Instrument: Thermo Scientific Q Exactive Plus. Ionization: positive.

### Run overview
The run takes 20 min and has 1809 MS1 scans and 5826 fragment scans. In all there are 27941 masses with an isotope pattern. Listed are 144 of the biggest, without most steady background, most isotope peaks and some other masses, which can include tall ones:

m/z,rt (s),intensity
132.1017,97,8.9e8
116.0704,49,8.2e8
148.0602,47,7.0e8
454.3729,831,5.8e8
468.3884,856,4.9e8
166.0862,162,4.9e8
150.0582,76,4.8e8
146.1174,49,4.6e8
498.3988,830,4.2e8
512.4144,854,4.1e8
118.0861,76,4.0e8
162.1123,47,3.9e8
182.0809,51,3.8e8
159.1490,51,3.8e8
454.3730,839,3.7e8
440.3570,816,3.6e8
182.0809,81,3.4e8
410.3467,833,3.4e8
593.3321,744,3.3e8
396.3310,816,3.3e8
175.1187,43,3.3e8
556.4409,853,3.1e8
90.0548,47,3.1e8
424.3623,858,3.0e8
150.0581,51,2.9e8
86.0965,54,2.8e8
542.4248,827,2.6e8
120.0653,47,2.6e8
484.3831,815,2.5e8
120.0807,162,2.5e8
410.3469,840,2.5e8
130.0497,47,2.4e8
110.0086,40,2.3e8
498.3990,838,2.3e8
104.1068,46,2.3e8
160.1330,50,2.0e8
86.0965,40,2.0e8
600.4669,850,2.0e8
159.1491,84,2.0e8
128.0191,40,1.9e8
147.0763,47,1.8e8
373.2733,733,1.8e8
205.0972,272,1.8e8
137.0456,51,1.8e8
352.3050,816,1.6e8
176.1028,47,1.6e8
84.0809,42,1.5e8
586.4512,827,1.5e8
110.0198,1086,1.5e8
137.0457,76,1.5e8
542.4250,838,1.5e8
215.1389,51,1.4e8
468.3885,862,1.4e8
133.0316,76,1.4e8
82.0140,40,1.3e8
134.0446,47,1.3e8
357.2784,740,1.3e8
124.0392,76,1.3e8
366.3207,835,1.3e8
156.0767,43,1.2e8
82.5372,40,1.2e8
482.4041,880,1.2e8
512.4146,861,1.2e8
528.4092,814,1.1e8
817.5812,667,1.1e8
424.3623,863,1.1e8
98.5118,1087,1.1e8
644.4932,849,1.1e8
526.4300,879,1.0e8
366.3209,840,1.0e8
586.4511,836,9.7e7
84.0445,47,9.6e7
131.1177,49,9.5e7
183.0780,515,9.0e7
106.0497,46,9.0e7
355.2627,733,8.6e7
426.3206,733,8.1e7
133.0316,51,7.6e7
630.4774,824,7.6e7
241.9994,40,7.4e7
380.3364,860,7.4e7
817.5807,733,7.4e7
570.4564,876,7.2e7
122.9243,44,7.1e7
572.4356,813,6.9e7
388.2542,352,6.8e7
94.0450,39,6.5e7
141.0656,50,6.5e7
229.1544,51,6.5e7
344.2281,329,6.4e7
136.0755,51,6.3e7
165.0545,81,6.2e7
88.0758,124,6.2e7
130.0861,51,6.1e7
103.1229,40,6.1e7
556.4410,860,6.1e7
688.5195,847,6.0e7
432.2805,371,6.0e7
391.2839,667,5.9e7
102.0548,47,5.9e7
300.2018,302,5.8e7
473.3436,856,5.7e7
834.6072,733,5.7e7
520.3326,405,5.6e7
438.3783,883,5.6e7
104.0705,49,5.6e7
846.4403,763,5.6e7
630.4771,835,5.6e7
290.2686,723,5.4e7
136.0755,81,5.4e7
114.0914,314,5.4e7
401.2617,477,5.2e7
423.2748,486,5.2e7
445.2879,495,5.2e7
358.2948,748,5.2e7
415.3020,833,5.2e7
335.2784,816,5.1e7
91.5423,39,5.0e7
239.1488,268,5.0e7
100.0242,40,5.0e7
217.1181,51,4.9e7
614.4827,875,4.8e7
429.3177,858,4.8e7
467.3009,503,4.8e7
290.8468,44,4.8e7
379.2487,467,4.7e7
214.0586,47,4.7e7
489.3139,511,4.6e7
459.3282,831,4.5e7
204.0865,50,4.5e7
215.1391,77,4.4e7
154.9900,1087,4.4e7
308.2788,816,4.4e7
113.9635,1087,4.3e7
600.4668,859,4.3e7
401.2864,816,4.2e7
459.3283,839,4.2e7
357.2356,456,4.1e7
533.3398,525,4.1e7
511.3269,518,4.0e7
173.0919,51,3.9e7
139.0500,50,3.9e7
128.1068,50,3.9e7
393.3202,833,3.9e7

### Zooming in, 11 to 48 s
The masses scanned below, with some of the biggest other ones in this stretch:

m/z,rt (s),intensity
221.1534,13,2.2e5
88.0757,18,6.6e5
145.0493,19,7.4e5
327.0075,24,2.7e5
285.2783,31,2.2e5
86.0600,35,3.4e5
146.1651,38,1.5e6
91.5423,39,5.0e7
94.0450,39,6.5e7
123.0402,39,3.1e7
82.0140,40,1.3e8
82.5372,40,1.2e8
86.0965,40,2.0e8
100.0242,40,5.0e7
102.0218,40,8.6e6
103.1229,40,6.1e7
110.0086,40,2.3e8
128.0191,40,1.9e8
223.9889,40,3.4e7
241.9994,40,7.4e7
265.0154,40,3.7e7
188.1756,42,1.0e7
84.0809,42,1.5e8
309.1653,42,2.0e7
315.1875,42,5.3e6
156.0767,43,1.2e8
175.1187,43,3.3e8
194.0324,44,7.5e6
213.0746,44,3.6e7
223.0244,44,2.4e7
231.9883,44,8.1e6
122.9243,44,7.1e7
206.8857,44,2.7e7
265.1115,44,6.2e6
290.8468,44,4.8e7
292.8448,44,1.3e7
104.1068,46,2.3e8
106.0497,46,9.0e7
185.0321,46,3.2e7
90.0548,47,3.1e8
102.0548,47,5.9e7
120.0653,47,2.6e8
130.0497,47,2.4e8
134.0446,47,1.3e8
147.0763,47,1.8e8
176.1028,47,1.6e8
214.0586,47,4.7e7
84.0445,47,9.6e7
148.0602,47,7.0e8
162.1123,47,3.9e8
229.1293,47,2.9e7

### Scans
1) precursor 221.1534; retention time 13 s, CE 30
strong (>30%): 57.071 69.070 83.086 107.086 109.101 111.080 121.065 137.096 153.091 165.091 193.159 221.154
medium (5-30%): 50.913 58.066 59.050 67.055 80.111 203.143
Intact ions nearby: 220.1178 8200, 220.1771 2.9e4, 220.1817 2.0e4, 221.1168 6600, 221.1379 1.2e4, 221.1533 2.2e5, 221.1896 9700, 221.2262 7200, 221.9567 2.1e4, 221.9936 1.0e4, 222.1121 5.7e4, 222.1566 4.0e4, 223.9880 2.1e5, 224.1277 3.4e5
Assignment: Ion formula C14H21O2+; adduct and structure open. Confidence 1.00.
Annotated peaks: m/z 221.154 C14H21O2+ (precursor) | m/z 203.143 C14H19O+ (loss of H2O) | m/z 193.159 C13H21O+ (loss of CO) | m/z 165.091 C10H13O2+ (loss of C4H8) | m/z 153.091 C9H13O2+ (loss of C5H8) | m/z 137.096 C9H13O+ (loss of C5H8O) | m/z 121.065 C8H9O+ | m/z 111.080 C7H11O+ | m/z 109.101 C8H13+ | m/z 107.086 C8H11+ | m/z 83.086 C6H11+ | m/z 69.070 C5H9+ | m/z 67.055 C5H7+ | m/z 59.050 C3H7O+ | m/z 57.071 C4H9+

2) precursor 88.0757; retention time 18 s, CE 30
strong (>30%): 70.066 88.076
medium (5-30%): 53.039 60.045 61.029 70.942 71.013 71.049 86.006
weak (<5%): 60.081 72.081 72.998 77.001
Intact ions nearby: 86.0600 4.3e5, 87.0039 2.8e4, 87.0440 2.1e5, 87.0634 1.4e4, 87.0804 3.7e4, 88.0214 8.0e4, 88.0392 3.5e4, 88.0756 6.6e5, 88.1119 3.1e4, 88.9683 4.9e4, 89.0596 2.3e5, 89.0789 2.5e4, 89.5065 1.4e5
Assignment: Likely formula C4H9NO ([M+H]+, ion C4H10NO+). Confidence 0.90.
Annotated peaks: m/z 88.076 C4H10NO+ (precursor) | m/z 71.049 C4H7O+ (loss of NH3) | m/z 70.066 C4H8N+ (loss of H2O) | m/z 60.081 C3H10N+ (loss of CO) | m/z 60.045 C2H6NO+ (loss of C2H4) | m/z 53.039 C4H5+ (loss of H2O + NH3)

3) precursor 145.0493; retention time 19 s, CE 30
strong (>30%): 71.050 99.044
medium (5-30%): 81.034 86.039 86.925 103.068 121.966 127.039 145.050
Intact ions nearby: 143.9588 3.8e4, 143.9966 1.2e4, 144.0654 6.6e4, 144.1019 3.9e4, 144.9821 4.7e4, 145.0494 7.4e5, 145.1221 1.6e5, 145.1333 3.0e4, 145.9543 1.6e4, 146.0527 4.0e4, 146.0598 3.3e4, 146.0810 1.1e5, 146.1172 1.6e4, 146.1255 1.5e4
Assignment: Ion formula C6H9O4+; adduct and structure open. Confidence 1.00.
Annotated peaks: m/z 145.050 C6H9O4+ (precursor) | m/z 127.039 C6H7O3+ (loss of H2O) | m/z 99.044 C5H7O2+ (loss of CH2O2) | m/z 81.034 C5H5O+ (loss of CH2O2 + H2O) | m/z 71.050 C4H7O+ (loss of C2H2O3)

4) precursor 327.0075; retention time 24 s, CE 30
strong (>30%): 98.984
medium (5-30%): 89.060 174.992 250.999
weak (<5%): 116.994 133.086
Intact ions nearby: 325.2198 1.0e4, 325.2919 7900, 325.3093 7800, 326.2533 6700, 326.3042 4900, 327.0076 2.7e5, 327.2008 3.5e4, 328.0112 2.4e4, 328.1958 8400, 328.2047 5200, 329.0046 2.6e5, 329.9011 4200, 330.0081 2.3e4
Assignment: Best ion formula, uncertain: C9H19Cl3O4P+. Confidence 0.80.
Ranked candidates for C9H18Cl3O4P [M+H]+: Tris(2-chloropropyl) phosphate, CC(Cl)COP(=O)(OCC(C)Cl)OCC(C)Cl (19%) | Tris(1-chloro-2-propyl)phosphate, CC(CCl)OP(=O)(OC(C)CCl)OC(C)CCl (17%) | bis(1-chloropropan-2-yl) 2-chloropropyl phosphate, CC(Cl)COP(=O)(OC(C)CCl)OC(C)CCl (6%) | 1-chloropropan-2-yl bis(2-chloropropyl) phosphate, CC(Cl)COP(=O)(OCC(C)Cl)OC(C)CCl (4%) | Tris(3-chloropropyl) phosphate, O=P(OCCCCl)(OCCCCl)OCCCCl (4%) | not listed (50%)

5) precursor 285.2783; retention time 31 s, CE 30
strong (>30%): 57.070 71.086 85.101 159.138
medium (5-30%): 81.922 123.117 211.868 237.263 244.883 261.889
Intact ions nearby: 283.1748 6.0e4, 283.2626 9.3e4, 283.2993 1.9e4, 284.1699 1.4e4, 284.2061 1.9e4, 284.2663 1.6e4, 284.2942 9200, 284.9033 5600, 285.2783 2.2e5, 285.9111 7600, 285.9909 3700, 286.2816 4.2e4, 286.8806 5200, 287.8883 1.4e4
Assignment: Ion formula C18H37O2+; adduct and structure open. Confidence 1.00.
Ranked candidates for C18H36O2 [M+H]+: 7-Methyloctyl 7-methyloctanoate, CC(C)CCCCCCOC(=O)CCCCCC(C)C (7%) | nonyl 7-methyloctanoate, CCCCCCCCCOC(=O)CCCCCC(C)C (4%) | not listed (89%)
Annotated peaks: m/z 159.138 C9H19O2+ | m/z 123.117 C9H15+ | m/z 85.101 C6H13+ | m/z 71.086 C5H11+ | m/z 57.070 C4H9+

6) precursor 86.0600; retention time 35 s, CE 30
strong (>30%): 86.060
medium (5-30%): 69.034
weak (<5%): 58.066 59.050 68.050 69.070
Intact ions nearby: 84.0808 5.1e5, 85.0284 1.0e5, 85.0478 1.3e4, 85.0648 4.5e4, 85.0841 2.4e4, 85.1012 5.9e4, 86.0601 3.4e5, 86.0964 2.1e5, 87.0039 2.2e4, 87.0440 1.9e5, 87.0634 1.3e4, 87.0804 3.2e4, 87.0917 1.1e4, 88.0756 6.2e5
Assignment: Tentatively 2-Pyrrolidinone, OC1=NCCC1 (C4H7NO, [M+H]+). Confidence 0.55.
Ranked candidates: 2-Pyrrolidinone, OC1=NCCC1 as [M+H]+ (55%) | gamma-Aminobutyric acid, NCCCC(=O)O as [M+H-H2O]+ (3%) | not listed (42%)
Annotated peaks: m/z 86.060 C4H8NO+ (precursor) | m/z 69.034 C4H5O+ (loss of NH3) | m/z 68.050 C4H6N+ (loss of H2O) | m/z 59.050 C3H7O+ (loss of HCN) | m/z 58.066 C3H8N+ (loss of CO)

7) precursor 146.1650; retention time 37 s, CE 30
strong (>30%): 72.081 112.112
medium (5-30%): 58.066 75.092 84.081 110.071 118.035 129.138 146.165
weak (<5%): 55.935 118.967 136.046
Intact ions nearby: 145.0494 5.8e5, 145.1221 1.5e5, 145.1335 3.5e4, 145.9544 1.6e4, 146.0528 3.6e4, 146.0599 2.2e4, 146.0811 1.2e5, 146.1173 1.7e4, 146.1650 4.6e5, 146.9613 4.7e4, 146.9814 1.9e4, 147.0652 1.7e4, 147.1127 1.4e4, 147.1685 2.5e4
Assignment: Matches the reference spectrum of spermidine. Formula C7H19N3, ion [M+H]+, structure NCCCCNCCCN.
Annotated peaks: m/z 146.165 C7H20N3+ (precursor) | m/z 129.138 C7H17N2+ (loss of NH3) | m/z 75.092 C3H11N2+ (loss of C4H9N) | m/z 72.081 C4H10N+ (loss of C3H10N2) | m/z 58.066 C3H8N+ (loss of C4H12N2)

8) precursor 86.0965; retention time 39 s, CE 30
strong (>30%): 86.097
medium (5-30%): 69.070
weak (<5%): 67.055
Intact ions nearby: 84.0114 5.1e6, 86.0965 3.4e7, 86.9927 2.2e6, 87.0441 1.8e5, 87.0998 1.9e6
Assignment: Ion formula C5H12N+; adduct and structure open. Possibly formed in the source. Confidence 0.92.
Annotated peaks: m/z 86.097 C5H12N+ (precursor) | m/z 69.070 C5H9+ (loss of NH3)

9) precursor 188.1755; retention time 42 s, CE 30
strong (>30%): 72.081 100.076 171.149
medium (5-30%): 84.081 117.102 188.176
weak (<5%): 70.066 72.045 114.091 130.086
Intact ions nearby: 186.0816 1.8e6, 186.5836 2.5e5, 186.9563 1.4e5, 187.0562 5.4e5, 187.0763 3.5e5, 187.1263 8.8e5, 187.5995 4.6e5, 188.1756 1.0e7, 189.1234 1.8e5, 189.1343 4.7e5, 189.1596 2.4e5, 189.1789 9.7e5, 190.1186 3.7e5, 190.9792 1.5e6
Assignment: Level 2: N1-Acetylspermidine | C9H21N3O | [M+H]+ | O=C(C)NCCCNCCCCN.
Annotated peaks: m/z 188.176 C9H22N3O+ (precursor) | m/z 171.149 C9H19N2O+ (loss of NH3) | m/z 117.102 C5H13N2O+ (loss of C4H9N) | m/z 114.091 C6H12NO+ (loss of C3H10N2) | m/z 100.076 C5H10NO+ (loss of C4H12N2) | m/z 84.081 C5H10N+ | m/z 72.081 C4H10N+ | m/z 72.045 C3H6NO+ | m/z 70.066 C4H8N+

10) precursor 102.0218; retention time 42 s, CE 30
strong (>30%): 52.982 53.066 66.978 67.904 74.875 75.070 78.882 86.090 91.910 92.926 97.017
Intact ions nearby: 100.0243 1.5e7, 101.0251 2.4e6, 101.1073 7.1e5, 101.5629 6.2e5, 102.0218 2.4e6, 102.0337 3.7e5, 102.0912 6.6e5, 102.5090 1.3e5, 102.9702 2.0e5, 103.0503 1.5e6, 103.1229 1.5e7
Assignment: Likely inorganic or metal-containing ion. Confidence 0.65.

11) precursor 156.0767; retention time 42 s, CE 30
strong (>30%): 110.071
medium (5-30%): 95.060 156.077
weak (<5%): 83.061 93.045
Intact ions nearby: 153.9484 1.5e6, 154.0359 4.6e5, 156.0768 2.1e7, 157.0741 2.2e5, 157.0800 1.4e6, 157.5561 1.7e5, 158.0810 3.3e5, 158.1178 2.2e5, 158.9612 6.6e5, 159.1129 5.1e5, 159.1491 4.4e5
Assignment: Ion formula C6H10N3O2+; adduct and structure open. Confidence 1.00.
Annotated peaks: m/z 156.077 C6H10N3O2+ (precursor) | m/z 110.071 C5H8N3+ (loss of CH2O2) | m/z 95.060 C5H7N2+ (loss of CH3NO2) | m/z 83.061 C4H7N2+ (loss of C2H3NO2)

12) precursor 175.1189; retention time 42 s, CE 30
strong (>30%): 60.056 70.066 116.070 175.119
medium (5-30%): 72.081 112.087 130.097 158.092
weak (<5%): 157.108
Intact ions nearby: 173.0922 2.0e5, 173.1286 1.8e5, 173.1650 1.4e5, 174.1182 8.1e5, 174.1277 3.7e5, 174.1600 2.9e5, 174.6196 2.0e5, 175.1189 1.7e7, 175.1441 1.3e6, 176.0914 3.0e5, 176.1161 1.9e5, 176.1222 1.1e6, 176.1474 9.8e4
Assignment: [M+H]+, C6H14N4O2, N=C(N)NCCCC(N)C(=O)O, Arginine [level 2] Isomers are not excluded.
Annotated peaks: m/z 175.119 C6H15N4O2+ (precursor) | m/z 158.092 C6H12N3O2+ (loss of NH3) | m/z 157.108 C6H13N4O+ (loss of H2O) | m/z 130.097 C5H12N3O+ (loss of CH3NO) | m/z 116.070 C5H10NO2+ (loss of CH5N3) | m/z 112.087 C5H10N3+ (loss of CH5NO2) | m/z 72.081 C4H10N+ | m/z 70.066 C4H8N+

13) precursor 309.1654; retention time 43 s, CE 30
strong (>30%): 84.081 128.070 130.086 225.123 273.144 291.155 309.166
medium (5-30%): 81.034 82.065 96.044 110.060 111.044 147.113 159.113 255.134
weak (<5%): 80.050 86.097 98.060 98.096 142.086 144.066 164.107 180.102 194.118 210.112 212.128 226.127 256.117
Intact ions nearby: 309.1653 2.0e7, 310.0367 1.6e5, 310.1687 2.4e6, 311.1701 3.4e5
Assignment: [M+H]+ of fructosyl-lysine (C12H24N2O7); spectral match. NC(CCCCNCC(=O)C(O)C(O)C(O)CO)C(=O)O.
Annotated peaks: m/z 309.166 C12H25N2O7+ (precursor) | m/z 291.155 C12H23N2O6+ (loss of H2O) | m/z 273.144 C12H21N2O5+ (loss of 2 H2O) | m/z 255.134 C12H19N2O4+ (loss of 3 H2O) | m/z 225.123 C11H17N2O3+ | m/z 212.128 C11H18NO3+ | m/z 194.118 C11H16NO2+ | m/z 180.102 C10H14NO2+ | m/z 164.107 C10H14NO+ | m/z 159.113 C7H15N2O2+ | m/z 147.113 C6H15N2O2+ | m/z 144.066 C6H10NO3+ | m/z 130.086 C6H12NO2+ | m/z 128.070 C6H10NO2+ | m/z 111.044 C6H7O2+ | m/z 110.060 C6H8NO+ | m/z 98.096 C6H12N+ | m/z 98.060 C5H8NO+ | m/z 96.044 C5H6NO+ | m/z 86.097 C5H12N+ | m/z 84.081 C5H10N+ | m/z 82.065 C5H8N+ | m/z 81.034 C5H5O+ | m/z 80.050 C5H6N+

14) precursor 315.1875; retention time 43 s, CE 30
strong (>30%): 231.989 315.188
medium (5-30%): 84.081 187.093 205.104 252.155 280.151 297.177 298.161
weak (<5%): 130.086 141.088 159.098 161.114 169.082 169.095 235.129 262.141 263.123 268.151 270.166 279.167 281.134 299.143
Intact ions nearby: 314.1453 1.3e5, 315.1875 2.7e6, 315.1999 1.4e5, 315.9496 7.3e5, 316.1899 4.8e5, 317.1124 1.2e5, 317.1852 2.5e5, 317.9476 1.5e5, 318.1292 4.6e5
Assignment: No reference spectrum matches. No confident formula. Mass differences fit NH3 to 298.161, H2O to 297.177. Small ions: 84.081 C5H10N+.

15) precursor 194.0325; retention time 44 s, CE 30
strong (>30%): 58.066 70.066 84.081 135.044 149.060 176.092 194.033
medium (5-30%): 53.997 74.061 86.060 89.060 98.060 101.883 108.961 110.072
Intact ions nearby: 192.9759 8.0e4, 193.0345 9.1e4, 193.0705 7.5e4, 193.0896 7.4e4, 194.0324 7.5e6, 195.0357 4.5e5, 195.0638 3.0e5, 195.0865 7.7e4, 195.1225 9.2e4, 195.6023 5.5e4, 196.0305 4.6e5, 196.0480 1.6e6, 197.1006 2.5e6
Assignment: Ion formula C6H9KN3O2+; adduct and structure open. Another ion of the same compound would help confirm this.

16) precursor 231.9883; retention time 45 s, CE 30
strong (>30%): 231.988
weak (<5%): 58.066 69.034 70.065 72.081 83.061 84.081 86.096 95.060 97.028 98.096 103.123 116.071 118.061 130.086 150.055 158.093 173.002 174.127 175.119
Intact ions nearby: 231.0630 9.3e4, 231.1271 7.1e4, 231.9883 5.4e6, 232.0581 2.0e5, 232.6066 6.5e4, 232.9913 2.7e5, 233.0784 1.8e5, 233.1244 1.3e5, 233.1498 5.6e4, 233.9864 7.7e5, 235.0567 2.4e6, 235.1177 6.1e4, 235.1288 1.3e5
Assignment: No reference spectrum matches. No confident formula.

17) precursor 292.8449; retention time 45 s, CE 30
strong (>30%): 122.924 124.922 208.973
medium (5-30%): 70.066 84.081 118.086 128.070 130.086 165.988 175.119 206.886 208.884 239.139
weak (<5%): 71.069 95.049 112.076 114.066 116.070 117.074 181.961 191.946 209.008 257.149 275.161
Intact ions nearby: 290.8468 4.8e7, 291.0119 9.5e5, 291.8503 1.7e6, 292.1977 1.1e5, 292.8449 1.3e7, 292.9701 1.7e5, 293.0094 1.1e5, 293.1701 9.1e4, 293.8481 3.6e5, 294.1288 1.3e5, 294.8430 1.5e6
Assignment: Likely inorganic or metal-containing ion. Confidence 0.80.

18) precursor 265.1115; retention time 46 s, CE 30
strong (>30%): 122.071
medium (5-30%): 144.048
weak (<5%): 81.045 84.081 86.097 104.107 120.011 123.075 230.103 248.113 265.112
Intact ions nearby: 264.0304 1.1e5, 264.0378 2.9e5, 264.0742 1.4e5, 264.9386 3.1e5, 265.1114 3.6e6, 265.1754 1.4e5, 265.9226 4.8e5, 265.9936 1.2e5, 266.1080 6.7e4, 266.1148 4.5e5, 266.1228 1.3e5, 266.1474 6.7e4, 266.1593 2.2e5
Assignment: Ion formula C12H17N4OS+; adduct and structure open. Confidence 1.00. Likely class: Diazines.
Annotated peaks: m/z 265.112 C12H17N4OS+ (precursor) | m/z 144.048 C6H10NOS+ | m/z 122.071 C6H8N3+ | m/z 84.081 C5H10N+ | m/z 81.045 C4H5N2+

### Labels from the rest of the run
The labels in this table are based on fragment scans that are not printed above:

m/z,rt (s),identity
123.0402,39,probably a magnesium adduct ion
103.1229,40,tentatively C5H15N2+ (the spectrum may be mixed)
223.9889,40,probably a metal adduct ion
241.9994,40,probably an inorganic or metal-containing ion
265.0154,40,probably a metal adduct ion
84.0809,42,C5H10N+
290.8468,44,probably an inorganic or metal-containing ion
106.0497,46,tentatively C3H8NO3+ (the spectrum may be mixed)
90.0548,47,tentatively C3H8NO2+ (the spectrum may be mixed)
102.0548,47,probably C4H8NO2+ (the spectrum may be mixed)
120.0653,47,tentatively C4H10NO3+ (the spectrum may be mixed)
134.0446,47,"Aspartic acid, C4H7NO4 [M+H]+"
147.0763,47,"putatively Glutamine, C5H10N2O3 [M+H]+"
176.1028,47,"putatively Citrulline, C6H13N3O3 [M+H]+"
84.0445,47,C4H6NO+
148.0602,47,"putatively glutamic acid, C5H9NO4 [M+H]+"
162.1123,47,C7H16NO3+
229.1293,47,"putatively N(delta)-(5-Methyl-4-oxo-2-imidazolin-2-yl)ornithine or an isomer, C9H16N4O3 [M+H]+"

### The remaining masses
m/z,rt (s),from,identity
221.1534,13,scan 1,C14H21O2+
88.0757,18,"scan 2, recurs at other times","probably C4H9NO [M+H]+ (perhaps background, or a peak's tail)"
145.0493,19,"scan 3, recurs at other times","C6H9O4+ (perhaps background, or a peak's tail)"
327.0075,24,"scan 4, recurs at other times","tentatively C9H19Cl3O4P+ (perhaps background, or a peak's tail)"
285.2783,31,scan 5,C18H37O2+
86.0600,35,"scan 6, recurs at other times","tentatively 2-Pyrrolidinone, C4H7NO [M+H]+ (perhaps background, or a peak's tail)"
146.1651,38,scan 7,"putatively spermidine, C7H19N3 [M+H]+"
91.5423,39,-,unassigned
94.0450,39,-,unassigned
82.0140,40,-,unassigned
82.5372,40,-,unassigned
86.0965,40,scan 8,probably C5H12N+
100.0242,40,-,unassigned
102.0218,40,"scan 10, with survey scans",probably an isotope peak of 100.0242
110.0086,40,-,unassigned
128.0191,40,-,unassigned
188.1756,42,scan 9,"putatively N1-Acetylspermidine, C9H21N3O [M+H]+"
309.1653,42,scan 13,"putatively fructosyl-lysine, C12H24N2O7 [M+H]+"
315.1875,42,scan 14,unassigned
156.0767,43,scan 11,C6H10N3O2+
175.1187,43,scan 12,"putatively Arginine, C6H14N4O2 [M+H]+"
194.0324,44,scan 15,probably C6H9KN3O2+
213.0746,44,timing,probably [M+K]+ of the molecule that gives 175.1187 (putatively Arginine)
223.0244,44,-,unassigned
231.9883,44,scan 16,unassigned
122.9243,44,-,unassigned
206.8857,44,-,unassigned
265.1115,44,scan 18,C12H17N4OS+
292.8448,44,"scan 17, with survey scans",probably an isotope peak of 290.8468
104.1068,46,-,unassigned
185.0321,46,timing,probably [M+K]+ of the molecule that gives 147.0763 (putatively Glutamine)
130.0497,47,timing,probably [M+H-NH3]+ of the molecule that gives 147.0763 (putatively Glutamine)
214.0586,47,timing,probably [M+K]+ of the molecule that gives 176.1028 (putatively Citrulline)

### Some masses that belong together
- At 43 s, 2 masses probably come from one molecule, putatively Arginine (C6H14N4O2): 175.1187 [M+H]+ and 213.0746 [M+K]+.
- At 47 s, 3 masses probably come from one molecule, putatively Glutamine (C5H10N2O3): 147.0763 [M+H]+, 185.0321 [M+K]+ and 130.0497 [M+H-NH3]+.
- At 47 s, 2 masses probably come from one molecule, putatively Citrulline (C6H13N3O3): 176.1028 [M+H]+ and 214.0586 [M+K]+.